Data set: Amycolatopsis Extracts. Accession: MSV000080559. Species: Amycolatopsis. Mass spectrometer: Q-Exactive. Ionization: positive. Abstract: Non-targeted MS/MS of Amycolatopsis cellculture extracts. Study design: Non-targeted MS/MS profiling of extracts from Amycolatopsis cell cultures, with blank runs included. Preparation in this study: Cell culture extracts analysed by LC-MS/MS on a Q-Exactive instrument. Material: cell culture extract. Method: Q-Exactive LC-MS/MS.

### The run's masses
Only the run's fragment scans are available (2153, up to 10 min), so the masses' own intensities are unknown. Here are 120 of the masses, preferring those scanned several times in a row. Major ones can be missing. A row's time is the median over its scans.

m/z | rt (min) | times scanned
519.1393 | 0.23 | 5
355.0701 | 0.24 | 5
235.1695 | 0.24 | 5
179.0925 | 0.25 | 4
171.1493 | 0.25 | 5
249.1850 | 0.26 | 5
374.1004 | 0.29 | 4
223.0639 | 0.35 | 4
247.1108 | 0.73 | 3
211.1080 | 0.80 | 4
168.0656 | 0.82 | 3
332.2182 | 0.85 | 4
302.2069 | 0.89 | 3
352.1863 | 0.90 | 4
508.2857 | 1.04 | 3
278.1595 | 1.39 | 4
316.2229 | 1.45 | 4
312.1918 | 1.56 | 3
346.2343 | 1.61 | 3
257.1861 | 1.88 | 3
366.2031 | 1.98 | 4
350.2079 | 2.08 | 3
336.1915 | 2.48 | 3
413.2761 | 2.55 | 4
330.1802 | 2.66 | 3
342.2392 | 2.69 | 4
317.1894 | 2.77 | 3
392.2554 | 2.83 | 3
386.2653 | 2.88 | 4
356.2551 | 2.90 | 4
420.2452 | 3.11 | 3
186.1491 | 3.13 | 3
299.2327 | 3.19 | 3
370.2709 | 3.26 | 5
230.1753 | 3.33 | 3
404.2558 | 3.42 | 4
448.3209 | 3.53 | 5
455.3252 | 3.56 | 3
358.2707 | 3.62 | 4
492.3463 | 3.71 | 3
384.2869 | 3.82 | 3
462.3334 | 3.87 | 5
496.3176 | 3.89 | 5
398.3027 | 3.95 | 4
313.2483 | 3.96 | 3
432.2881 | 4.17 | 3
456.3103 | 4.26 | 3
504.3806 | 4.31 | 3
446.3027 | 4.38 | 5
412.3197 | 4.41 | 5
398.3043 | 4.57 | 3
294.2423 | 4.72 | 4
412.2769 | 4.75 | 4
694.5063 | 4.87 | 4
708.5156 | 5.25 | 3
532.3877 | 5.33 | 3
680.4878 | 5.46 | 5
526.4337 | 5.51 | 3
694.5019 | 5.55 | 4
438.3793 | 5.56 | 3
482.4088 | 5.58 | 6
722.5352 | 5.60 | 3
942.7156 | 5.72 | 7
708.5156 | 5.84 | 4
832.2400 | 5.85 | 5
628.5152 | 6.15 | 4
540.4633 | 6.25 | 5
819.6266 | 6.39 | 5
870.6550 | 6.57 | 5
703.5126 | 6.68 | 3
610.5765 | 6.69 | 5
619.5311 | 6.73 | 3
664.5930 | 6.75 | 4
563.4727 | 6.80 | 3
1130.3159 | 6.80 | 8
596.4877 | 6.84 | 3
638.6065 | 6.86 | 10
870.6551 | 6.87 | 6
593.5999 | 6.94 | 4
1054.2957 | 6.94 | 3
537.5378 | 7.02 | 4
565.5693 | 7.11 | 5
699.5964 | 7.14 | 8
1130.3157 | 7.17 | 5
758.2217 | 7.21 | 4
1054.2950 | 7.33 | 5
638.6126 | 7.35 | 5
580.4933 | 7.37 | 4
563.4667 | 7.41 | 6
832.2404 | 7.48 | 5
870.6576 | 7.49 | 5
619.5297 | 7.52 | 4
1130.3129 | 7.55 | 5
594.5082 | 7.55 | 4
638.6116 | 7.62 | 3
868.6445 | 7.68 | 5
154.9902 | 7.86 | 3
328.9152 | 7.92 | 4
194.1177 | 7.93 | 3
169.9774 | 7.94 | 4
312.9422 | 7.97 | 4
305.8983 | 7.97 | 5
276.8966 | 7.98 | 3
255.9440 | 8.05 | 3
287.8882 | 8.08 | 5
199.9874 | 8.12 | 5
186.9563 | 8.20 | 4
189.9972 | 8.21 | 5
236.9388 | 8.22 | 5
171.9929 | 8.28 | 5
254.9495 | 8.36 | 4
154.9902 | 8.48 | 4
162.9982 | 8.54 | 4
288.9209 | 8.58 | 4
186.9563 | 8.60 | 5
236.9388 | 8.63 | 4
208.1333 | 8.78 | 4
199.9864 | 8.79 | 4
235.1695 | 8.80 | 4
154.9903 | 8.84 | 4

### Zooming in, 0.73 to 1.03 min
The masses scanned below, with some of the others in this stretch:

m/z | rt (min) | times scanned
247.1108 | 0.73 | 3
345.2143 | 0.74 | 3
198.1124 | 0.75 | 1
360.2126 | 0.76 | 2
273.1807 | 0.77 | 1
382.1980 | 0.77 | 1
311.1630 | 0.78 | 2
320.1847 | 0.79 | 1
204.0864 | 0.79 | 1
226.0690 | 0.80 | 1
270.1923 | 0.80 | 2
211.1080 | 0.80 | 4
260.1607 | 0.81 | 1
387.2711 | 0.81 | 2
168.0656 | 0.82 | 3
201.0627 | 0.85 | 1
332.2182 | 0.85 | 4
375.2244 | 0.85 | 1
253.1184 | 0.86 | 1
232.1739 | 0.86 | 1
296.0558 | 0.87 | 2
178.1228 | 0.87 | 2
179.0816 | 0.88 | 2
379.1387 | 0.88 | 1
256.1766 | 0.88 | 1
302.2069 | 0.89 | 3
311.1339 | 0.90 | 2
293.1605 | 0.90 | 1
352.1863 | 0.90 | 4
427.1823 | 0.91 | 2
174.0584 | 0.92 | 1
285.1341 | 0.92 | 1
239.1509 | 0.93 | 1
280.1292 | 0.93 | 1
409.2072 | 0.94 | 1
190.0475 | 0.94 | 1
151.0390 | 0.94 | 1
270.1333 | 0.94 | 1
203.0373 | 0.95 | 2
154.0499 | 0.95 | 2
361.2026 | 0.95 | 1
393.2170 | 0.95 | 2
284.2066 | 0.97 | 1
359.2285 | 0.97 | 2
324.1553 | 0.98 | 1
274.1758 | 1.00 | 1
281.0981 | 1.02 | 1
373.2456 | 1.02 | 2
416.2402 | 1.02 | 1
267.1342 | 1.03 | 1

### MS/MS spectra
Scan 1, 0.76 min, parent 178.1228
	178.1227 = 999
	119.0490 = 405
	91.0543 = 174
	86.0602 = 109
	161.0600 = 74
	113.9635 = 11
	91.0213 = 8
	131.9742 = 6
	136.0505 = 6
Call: Composition C11H16NO+; not identified further.
Candidates for C11H16NO [M]+, with the chance of each:
  trimethyl(phenacyl)azanium, C[N+](C)(C)CC(=O)c1ccccc1: 14%
  (2-formylphenyl)methyl-trimethylazanium, C[N+](C)(C)Cc1ccccc1C=O: 9%
  trimethyl-(4-methylbenzoyl)azanium, Cc1ccc(C(=O)[N+](C)(C)C)cc1: 7%
  [(E)-2-(4-hydroxyphenyl)ethenyl]-trimethylazanium, C[N+](C)(C)C=Cc1ccc(O)cc1: 6%
  something else: 64%
Peaks:
  m/z 86.0602 C4H8NO+
  m/z 91.0543 C7H7+
  m/z 119.0490 C8H7O+
  m/z 178.1227 precursor

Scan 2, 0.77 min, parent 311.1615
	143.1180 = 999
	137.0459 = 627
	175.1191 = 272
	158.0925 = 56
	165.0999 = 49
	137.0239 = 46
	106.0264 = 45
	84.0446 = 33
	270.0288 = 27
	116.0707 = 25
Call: No confident formula. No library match.

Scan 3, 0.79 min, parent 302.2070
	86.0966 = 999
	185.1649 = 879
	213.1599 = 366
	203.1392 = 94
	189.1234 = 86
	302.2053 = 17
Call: Ion C14H28N3O4+, likely [M+H]+ of C14H27N3O4; structure open.
Candidates for C14H27N3O4 [M+H]+, with the chance of each:
  Leu-Val-Ala, CC(C)CC(N)C(=O)NC(C(=O)NC(C)C(=O)O)C(C)C: 28%
  Ile-Val-Ala, CCC(C)C(N)C(=O)NC(C(=O)NC(C)C(=O)O)C(C)C: 12%
  Val-Ile-Ala, CCC(C)C(NC(=O)C(N)C(C)C)C(=O)NC(C)C(=O)O: 7%
  something else: 53%
Peaks:
  m/z 86.0966 C5H12N+
  m/z 185.1649 C10H21N2O+
  m/z 189.1234 C8H17N2O3+
  m/z 203.1392 C9H19N2O3+
  m/z 213.1599 C11H21N2O2+
  m/z 302.2053 precursor

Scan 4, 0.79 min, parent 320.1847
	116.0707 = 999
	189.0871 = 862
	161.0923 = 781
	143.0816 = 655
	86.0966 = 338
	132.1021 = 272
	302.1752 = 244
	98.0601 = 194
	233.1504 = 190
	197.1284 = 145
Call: Mass differences fit H2O to 302.1752. Small ions: 143.0816 C6H11N2O2+, 132.1021 C6H14NO2+, 116.0707 C5H10NO2+, 98.0601 C5H8NO+, 86.0966 C5H12N+. No confident formula. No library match.

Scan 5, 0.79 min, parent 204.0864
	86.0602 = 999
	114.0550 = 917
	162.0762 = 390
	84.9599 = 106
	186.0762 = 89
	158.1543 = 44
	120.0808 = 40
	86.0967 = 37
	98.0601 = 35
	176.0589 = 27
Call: Composition C8H14NO5+; not identified further. Likely class: Carboxylic acids and derivatives.
Peaks:
  m/z 86.0602 C4H8NO+
  m/z 114.0550 C5H8NO2+
  m/z 162.0762 C6H12NO4+
  m/z 186.0762 C8H12NO4+

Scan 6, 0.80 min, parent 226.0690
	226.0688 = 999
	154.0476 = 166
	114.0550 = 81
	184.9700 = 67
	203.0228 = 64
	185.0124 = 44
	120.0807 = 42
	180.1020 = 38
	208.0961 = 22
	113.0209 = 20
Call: Ion C8H13NNaO5+, likely [M+Na]+ of C8H13NO5; structure open. Likely class: Carboxylic acids and derivatives. This ion alone may not settle the call.
Peaks:
  m/z 113.0209 C3H6NaO3+
  m/z 114.0550 C5H8NO2+
  m/z 154.0476 C5H9NNaO3+
  m/z 226.0688 precursor

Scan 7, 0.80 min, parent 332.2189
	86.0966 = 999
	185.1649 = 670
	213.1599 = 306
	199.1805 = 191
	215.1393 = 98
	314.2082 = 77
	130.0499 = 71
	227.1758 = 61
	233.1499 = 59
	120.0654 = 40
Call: Tentatively Leu-Val-Thr, CC(C)CC(N)C(=O)NC(C(=O)NC(C(=O)O)C(C)O)C(C)C or a related isomer (C15H29N3O5, [M+H]+). Likely class: Polypeptides.
Candidates for C15H29N3O5 [M+H]+, with the chance of each:
  Leu-Val-Thr, CC(C)CC(N)C(=O)NC(C(=O)NC(C(=O)O)C(C)O)C(C)C: 9%
  Val-Leu-Thr, CC(C)CC(NC(=O)C(N)C(C)C)C(=O)NC(C(=O)O)C(C)O: 5%
  Ile-Val-Thr, CCC(C)C(N)C(=O)NC(C(=O)NC(C(=O)O)C(C)O)C(C)C: 4%
  something else: 82%
Peaks:
  m/z 86.0966 C5H12N+
  m/z 120.0654 C4H10NO3+
  m/z 130.0499 C5H8NO3+
  m/z 185.1649 C10H21N2O+
  m/z 199.1805 C11H23N2O+
  m/z 213.1599 C11H21N2O2+
  m/z 215.1393 C10H19N2O3+
  m/z 227.1758 C12H23N2O2+
  m/z 233.1499 C10H21N2O4+
  m/z 314.2082 C15H28N3O4+

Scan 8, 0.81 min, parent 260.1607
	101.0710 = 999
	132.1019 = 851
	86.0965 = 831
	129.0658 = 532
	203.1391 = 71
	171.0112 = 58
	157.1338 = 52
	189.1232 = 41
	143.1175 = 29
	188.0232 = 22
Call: Ion C11H22N3O4+, likely [M+H]+ of C11H21N3O4; structure open. Likely class: Carboxylic acids and derivatives.
Peaks:
  m/z 86.0965 C5H12N+
  m/z 101.0710 C4H9N2O+
  m/z 129.0658 C5H9N2O2+
  m/z 132.1019 C6H14NO2+
  m/z 157.1338 C8H17N2O+
  m/z 189.1232 C8H17N2O3+
  m/z 203.1391 C9H19N2O3+

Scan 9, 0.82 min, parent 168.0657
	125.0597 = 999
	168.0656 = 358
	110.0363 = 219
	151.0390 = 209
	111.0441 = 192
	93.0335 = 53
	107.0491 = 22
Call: Composition C8H10NO3+; not identified further. Likely class: Phenols.
Peaks:
  m/z 93.0335 C6H5O+
  m/z 110.0363 C6H6O2+•
  m/z 111.0441 C6H7O2+
  m/z 125.0597 C7H9O2+
  m/z 151.0390 C8H7O3+
  m/z 168.0656 precursor

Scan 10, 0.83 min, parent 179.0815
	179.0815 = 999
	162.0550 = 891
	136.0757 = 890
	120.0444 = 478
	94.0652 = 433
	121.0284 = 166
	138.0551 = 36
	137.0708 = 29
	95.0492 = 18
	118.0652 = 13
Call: Composition C9H11N2O2+; not identified further. Likely class: Benzene and substituted derivatives.
Peaks:
  m/z 94.0652 C6H8N+
  m/z 120.0444 C7H6NO+
  m/z 121.0284 C7H5O2+
  m/z 136.0757 C8H10NO+
  m/z 138.0551 C7H8NO2+
  m/z 162.0550 C9H8NO2+
  m/z 179.0815 precursor

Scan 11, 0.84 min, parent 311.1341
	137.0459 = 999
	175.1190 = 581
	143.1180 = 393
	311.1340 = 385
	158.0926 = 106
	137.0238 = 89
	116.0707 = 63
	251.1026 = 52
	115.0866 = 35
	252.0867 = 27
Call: Ion C13H19N4O5+, likely [M+H]+ of C13H18N4O5; structure open. A better scan would help confirm this.
Peaks:
  m/z 116.0707 C5H10NO2+
  m/z 137.0238 C7H5O3+
  m/z 137.0459 C5H5N4O+
  m/z 143.1180 C7H15N2O+
  m/z 158.0926 C6H12N3O2+
  m/z 175.1190 C6H15N4O2+
  m/z 251.1026 C12H15N2O4+
  m/z 311.1340 precursor

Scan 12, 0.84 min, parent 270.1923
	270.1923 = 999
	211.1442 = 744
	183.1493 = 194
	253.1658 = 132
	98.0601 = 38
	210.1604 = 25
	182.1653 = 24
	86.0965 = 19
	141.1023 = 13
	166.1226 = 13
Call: Composition C12H24N5O2+; not identified further. Likely class: Carboxylic acids and derivatives.
Peaks:
  m/z 98.0601 C5H8NO+
  m/z 183.1493 C10H19N2O+
  m/z 211.1442 C11H19N2O2+
  m/z 253.1658 C12H21N4O2+
  m/z 270.1923 precursor

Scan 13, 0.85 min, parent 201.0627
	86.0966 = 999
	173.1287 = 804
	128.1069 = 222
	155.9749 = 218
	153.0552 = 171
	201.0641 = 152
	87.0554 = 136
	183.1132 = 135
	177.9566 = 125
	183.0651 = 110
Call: Composition C9H10N2NaO2+; not identified further. This ion alone may not settle the call. Much of the strong signal is not assigned to this ion.

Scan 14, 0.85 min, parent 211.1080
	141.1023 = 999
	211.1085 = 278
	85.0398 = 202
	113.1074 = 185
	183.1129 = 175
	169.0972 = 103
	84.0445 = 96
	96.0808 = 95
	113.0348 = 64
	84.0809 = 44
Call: Composition C10H15N2O3+; not identified further. Likely class: Carboxylic acids and derivatives.
Candidates, with the chance of each:
  CC(C)CC1NC(=O)C(CC(=O)O)NC1=O as [M+H-H2O]+: 25%
  1-acetyl-3-(2-methylpropylidene)piperazine-2,5-dione, CC(=O)N1CC(=O)NC(=CC(C)C)C1=O as [M+H]+: 8%
  something else: 67%
Peaks:
  m/z 84.0445 C4H6NO+
  m/z 84.0809 C5H10N+
  m/z 85.0398 C3H5N2O+
  m/z 96.0808 C6H10N+
  m/z 113.0348 C4H5N2O2+
  m/z 113.1074 C6H13N2+
  m/z 141.1023 C7H13N2O+
  m/z 169.0972 C8H13N2O2+
  m/z 183.1129 C9H15N2O2+
  m/z 211.1085 precursor

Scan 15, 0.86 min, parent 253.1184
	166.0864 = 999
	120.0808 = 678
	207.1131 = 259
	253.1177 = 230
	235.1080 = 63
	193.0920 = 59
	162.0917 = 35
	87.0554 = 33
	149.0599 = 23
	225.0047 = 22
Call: Formula C12H16N2O4, ion [M+H]+. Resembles Ser-phe (NC(CO)C(=O)NC(Cc1ccccc1)C(=O)O) but not peak for peak; possibly an isomer. Belongs to Organic acids and derivatives > Carboxylic acids and derivatives.
Peaks:
  m/z 87.0554 C3H7N2O+
  m/z 120.0808 C8H10N+
  m/z 149.0599 C9H9O2+
  m/z 162.0917 C10H12NO+
  m/z 166.0864 C9H12NO2+
  m/z 207.1131 C11H15N2O2+
  m/z 235.1080 C12H15N2O3+
  m/z 253.1177 precursor

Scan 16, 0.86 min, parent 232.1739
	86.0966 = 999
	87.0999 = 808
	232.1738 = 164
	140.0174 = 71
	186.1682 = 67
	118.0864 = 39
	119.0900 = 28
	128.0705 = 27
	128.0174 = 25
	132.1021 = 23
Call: Tentatively H-Ile-Val-OH, CCC(C)C(N)C(=O)NC(C(=O)O)C(C)C or a related isomer (C11H22N2O3, [M+H]+). Likely class: Carboxylic acids and derivatives. The selected precursor is its M+1 isotope peak.

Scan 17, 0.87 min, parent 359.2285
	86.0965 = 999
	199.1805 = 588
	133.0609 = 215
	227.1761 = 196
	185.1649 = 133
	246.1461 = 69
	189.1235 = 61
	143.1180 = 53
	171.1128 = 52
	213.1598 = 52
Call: Ion C16H31N4O5+, likely [M+H]+ of C16H30N4O5; structure open. Likely class: Polypeptides.
Peaks:
  m/z 86.0965 C5H12N+
  m/z 133.0609 C4H9N2O3+
  m/z 143.1180 C7H15N2O+
  m/z 171.1128 C8H15N2O2+
  m/z 185.1649 C10H21N2O+
  m/z 189.1235 C8H17N2O3+
  m/z 199.1805 C11H23N2O+
  m/z 213.1598 C11H21N2O2+
  m/z 227.1761 C12H23N2O2+

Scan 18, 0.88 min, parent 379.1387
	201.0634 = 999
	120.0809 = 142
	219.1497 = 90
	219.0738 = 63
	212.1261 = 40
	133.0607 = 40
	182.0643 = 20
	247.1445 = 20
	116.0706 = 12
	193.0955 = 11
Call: Tentatively 4-acetamidobenzamide, CC(=O)Nc1ccc(C(N)=O)cc1 (C9H10N2O2, [2M+Na]+). Likely class: Benzene and substituted derivatives. This ion alone may not settle the call.
Peaks:
  m/z 120.0809 C8H10N+
  m/z 133.0607 C4H9N2O3+
  m/z 201.0634 C9H10N2NaO2+
  m/z 219.0738 C9H12N2NaO3+

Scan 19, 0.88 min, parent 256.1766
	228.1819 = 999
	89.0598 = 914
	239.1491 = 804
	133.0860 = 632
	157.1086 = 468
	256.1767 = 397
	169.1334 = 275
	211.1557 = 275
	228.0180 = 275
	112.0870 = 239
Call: Best ion formula, uncertain: C10H26NO6+.

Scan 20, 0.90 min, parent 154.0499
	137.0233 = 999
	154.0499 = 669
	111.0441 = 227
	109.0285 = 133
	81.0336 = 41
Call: Composition C7H8NO3+; not identified further. Likely class: Benzene and substituted derivatives.
Peaks:
  m/z 81.0336 C5H5O+
  m/z 109.0285 C6H5O2+
  m/z 111.0441 C6H7O2+
  m/z 137.0233 C7H5O3+
  m/z 154.0499 precursor

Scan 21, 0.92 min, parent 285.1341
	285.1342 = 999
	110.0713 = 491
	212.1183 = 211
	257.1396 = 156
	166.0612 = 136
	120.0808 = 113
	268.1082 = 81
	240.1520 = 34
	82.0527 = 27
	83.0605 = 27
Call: Likely CYCLO(-HIS-PHE), O=C1NC(Cc2cnc[nH]2)C(=O)NC1Cc1ccccc1 or a close isomer (C15H16N4O2, [M+H]+). Likely class: Carboxylic acids and derivatives.
Peaks:
  m/z 83.0605 C4H7N2+
  m/z 110.0713 C5H8N3+
  m/z 120.0808 C8H10N+
  m/z 166.0612 C7H8N3O2+
  m/z 212.1183 C13H14N3+
  m/z 257.1396 C14H17N4O+
  m/z 268.1082 C15H14N3O2+
  m/z 285.1342 precursor

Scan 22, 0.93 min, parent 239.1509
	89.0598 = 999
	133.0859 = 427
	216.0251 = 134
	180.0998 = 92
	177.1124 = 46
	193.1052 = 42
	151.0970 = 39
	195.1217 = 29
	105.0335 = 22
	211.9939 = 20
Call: [M+H]+ of C10H22O6, probably pentaethylene glycol, OCCOCCOCCOCCOCCO. Likely class: Organooxygen compounds.
Candidates for C10H22O6 [M+H]+, with the chance of each:
  pentaethylene glycol, OCCOCCOCCOCCOCCO: 88%
  something else: 12%
Peaks:
  m/z 89.0598 C4H9O2+ (*CCOCCO)
  m/z 133.0859 C6H13O3+ (*CCOCCOCCO)
  m/z 177.1124 C8H17O4+ (*CCOCCOCCOCCO)

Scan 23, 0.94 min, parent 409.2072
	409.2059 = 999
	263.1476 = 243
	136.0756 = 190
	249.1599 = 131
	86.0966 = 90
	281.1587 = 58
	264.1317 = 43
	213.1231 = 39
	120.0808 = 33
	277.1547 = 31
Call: Ion C17H30N4NaO6+, likely [M+Na]+ of C17H30N4O6; structure open. This ion alone may not settle the call.
Peaks:
  m/z 86.0966 C5H12N+
  m/z 120.0808 C8H10N+
  m/z 136.0756 C8H10NO+
  m/z 213.1231 C10H17N2O3+
  m/z 249.1599 C14H21N2O2+
  m/z 263.1476 C11H20N4NaO2+
  m/z 264.1317 C11H19N3NaO3+
  m/z 277.1547 C15H21N2O3+
  m/z 281.1587 C11H22N4NaO3+
  m/z 409.2059 precursor

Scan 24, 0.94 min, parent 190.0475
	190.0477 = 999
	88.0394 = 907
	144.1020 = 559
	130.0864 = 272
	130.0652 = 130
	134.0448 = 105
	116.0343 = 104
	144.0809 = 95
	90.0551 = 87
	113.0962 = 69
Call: Composition C8H9NNaO3+; not identified further. This ion alone may not settle the call.

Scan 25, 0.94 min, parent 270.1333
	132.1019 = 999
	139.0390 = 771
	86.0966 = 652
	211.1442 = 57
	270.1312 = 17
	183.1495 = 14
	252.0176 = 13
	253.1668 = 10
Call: Best ion formula, uncertain: C13H20NO5+. Likely class: Carboxylic acids and derivatives.
Candidates for C13H19NO5 [M+H]+, with the chance of each:
  CC(C)CC(NCc1ccc(O)c(O)c1O)C(=O)O: 14%
  CC(C)(C)C(NCc1ccc(O)c(O)c1O)C(=O)O: 4%
  CC(C)CC(NCc1c(O)cc(O)cc1O)C(=O)O: 3%
  something else: 79%
Peaks:
  m/z 86.0966 C5H12N+
  m/z 132.1019 C6H14NO2+
  m/z 139.0390 C7H7O3+
  m/z 270.1312 precursor

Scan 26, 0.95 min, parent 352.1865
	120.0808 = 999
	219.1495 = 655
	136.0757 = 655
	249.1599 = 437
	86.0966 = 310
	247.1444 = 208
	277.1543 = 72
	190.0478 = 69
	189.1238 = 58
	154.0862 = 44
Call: Tentatively Phe-Val-Ser, CC(C)C(NC(=O)C(N)Cc1ccccc1)C(=O)NC(CO)C(=O)O or a related isomer (C17H25N3O5, [M+H]+). Likely class: Polypeptides.
Candidates for C17H25N3O5 [M+H]+, with the chance of each:
  Phe-Val-Ser, CC(C)C(NC(=O)C(N)Cc1ccccc1)C(=O)NC(CO)C(=O)O: 34%
  Phe-Ser-Val, CC(C)C(NC(=O)C(CO)NC(=O)C(N)Cc1ccccc1)C(=O)O: 6%
  something else: 60%
Peaks:
  m/z 86.0966 C5H12N+
  m/z 120.0808 C8H10N+
  m/z 136.0757 C8H10NO+
  m/z 154.0862 C8H12NO2+
  m/z 189.1238 C8H17N2O3+
  m/z 219.1495 C13H19N2O+
  m/z 247.1444 C14H19N2O2+
  m/z 249.1599 C14H21N2O2+
  m/z 277.1543 C15H21N2O3+

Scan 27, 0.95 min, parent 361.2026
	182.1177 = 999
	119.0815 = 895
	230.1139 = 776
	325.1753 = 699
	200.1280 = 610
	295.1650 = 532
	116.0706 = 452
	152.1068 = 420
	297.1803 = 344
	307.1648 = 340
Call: Small ions: 119.0815 C4H11N2O2+, 116.0706 C5H10NO2+. No confident formula. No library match.

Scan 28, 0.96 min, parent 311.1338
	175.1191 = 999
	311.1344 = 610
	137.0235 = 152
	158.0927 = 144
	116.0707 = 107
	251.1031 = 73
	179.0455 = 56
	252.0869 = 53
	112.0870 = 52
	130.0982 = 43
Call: Ion C13H19N4O5+, likely [M+H]+ of C13H18N4O5; structure open. Likely class: Carboxylic acids and derivatives.
Peaks:
  m/z 112.0870 C5H10N3+
  m/z 116.0707 C5H10NO2+
  m/z 130.0982 C5H12N3O+
  m/z 137.0235 C7H5O3+
  m/z 158.0927 C6H12N3O2+
  m/z 175.1191 C6H15N4O2+
  m/z 179.0455 C8H7N2O3+
  m/z 251.1031 C12H15N2O4+
  m/z 252.0869 C12H14NO5+
  m/z 311.1344 precursor

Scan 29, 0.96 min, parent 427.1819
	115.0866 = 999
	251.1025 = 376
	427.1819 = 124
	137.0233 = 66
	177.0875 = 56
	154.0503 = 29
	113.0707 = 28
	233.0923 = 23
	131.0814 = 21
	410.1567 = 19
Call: Ion C18H27N4O8+, likely [M+H]+ of C18H26N4O8; structure open. Likely class: Carboxylic acids and derivatives.
Candidates for C18H26N4O8 [M+H]+, with the chance of each:
  NCCCC(NC(=O)c1cccc(O)c1O)C(=O)NC(CCCN(O)C=O)C(=O)O (in silico): 20%
  something else: 80%
Peaks:
  m/z 115.0866 C5H11N2O+
  m/z 137.0233 C7H5O3+
  m/z 177.0875 C6H13N2O4+
  m/z 251.1025 C12H15N2O4+
  m/z 427.1819 precursor

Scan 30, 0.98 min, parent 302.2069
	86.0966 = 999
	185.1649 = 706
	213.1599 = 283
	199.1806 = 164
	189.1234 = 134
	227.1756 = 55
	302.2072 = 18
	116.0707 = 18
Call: Ion C14H28N3O4+, likely [M+H]+ of C14H27N3O4; structure open. Likely class: Polypeptides.
Peaks:
  m/z 86.0966 C5H12N+
  m/z 185.1649 C10H21N2O+
  m/z 189.1234 C8H17N2O3+
  m/z 199.1806 C11H23N2O+
  m/z 213.1599 C11H21N2O2+
  m/z 227.1756 C12H23N2O2+
  m/z 302.2072 precursor

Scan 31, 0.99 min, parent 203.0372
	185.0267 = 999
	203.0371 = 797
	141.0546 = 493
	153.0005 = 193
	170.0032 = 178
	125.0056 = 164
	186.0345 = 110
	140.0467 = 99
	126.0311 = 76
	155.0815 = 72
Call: Ion C8H11O4S+, likely [M+H]+ of C8H10O4S; structure open.
Peaks:
  m/z 125.0056 C6H5OS+
  m/z 141.0546 C7H9O3+
  m/z 153.0005 C7H5O2S+
  m/z 170.0032 C7H6O3S+•
  m/z 185.0267 C8H9O3S+
  m/z 186.0345 C8H10O3S+•
  m/z 203.0371 precursor

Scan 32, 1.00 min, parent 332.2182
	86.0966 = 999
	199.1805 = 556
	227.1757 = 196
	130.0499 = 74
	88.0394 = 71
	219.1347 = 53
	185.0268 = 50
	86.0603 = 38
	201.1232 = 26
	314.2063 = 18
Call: Ion C15H30N3O5+, likely [M+H]+ of C15H29N3O5; structure open. Likely class: Polypeptides.
Peaks:
  m/z 86.0966 C5H12N+
  m/z 88.0394 C3H6NO2+
  m/z 130.0499 C5H8NO3+
  m/z 199.1805 C11H23N2O+
  m/z 219.1347 C9H19N2O4+
  m/z 227.1757 C12H23N2O2+

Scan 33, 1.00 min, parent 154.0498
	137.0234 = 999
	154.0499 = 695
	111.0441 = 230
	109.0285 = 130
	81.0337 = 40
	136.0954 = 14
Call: Composition C7H8NO3+; not identified further. Likely class: Benzene and substituted derivatives.
Peaks:
  m/z 109.0285 C6H5O2+
  m/z 111.0441 C6H7O2+
  m/z 137.0234 C7H5O3+
  m/z 154.0499 precursor

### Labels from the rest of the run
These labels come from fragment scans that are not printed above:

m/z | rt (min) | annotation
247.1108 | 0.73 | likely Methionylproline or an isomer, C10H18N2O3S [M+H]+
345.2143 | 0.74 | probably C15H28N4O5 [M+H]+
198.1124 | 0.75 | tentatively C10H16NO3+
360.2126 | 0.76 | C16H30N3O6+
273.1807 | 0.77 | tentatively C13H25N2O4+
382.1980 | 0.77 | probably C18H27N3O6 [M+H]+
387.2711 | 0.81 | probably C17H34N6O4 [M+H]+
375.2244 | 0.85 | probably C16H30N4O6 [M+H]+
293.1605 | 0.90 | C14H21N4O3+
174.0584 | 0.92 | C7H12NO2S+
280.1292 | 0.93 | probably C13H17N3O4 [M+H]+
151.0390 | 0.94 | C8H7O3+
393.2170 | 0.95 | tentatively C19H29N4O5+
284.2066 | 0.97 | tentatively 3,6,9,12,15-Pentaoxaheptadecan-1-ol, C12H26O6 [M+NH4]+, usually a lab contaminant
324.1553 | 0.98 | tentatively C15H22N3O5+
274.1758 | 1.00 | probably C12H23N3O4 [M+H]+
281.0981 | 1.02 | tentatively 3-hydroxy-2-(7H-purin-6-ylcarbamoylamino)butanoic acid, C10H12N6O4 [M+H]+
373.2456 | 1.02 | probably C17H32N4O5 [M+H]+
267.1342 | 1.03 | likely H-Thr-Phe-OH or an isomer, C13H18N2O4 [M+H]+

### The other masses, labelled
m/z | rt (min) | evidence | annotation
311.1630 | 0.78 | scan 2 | unassigned
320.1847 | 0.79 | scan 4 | unassigned
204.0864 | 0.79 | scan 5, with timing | probably [M+H]+ of the molecule that gives 226.0690 (C8H13NO5)
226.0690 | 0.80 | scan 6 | probably C8H13NO5 [M+Na]+
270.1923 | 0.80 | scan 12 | C12H24N5O2+
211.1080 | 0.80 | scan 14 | C10H15N2O3+
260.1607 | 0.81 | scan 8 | probably C11H21N3O4 [M+H]+
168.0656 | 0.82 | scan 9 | C8H10NO3+
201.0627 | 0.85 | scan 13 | probably C9H10N2NaO2+ (the spectrum may be mixed)
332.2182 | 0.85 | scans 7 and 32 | tentatively Leu-Val-Thr or an isomer, C15H29N3O5 [M+H]+
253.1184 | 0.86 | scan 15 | tentatively Ser-phe or an isomer, C12H16N2O4 [M+H]+
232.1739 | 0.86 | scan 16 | perhaps an isotope peak of C11H23N2O3+
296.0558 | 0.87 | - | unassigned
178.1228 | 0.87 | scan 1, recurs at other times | C11H16NO+ (perhaps background, or a peak's tail)
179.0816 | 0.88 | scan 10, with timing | probably [M+H]+ of the molecule that gives 379.1387 (tentatively 4-acetamidobenzamide)
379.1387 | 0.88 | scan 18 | tentatively 4-acetamidobenzamide, C9H10N2O2 [2M+Na]+
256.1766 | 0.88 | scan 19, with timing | probably [M+NH4]+ of the molecule that gives 239.1509 (likely pentaethylene glycol), usually a lab contaminant
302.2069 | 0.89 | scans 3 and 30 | probably C14H27N3O4 [M+H]+
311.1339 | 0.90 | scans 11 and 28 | probably C13H18N4O5 [M+H]+
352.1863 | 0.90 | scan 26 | tentatively Phe-Val-Ser or an isomer, C17H25N3O5 [M+H]+
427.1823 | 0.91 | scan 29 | probably C18H26N4O8 [M+H]+
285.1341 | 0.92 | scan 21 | likely CYCLO(-HIS-PHE) or an isomer, C15H16N4O2 [M+H]+
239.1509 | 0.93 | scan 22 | likely pentaethylene glycol, C10H22O6 [M+H]+, usually a lab contaminant
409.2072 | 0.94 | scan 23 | probably C17H30N4O6 [M+Na]+
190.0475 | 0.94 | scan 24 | probably C8H9NNaO3+
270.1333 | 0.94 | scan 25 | tentatively C13H20NO5+
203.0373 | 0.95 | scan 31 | probably C8H10O4S [M+H]+
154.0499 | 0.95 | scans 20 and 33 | C7H8NO3+
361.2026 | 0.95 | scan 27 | unassigned
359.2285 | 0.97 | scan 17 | probably C16H30N4O5 [M+H]+
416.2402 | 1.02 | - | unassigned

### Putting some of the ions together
- At 0.80 min, 2 masses probably come from one molecule, C8H13NO5: 226.0690 [M+Na]+ and 204.0864 [M+H]+.
- At 0.88 min, 2 masses probably come from one molecule, tentatively 4-acetamidobenzamide (C9H10N2O2): 379.1387 [2M+Na]+ and 179.0816 [M+H]+.
- At 0.93 min, 2 masses probably come from one molecule, likely pentaethylene glycol (C10H22O6), usually a lab contaminant: 239.1509 [M+H]+ and 256.1766 [M+NH4]+.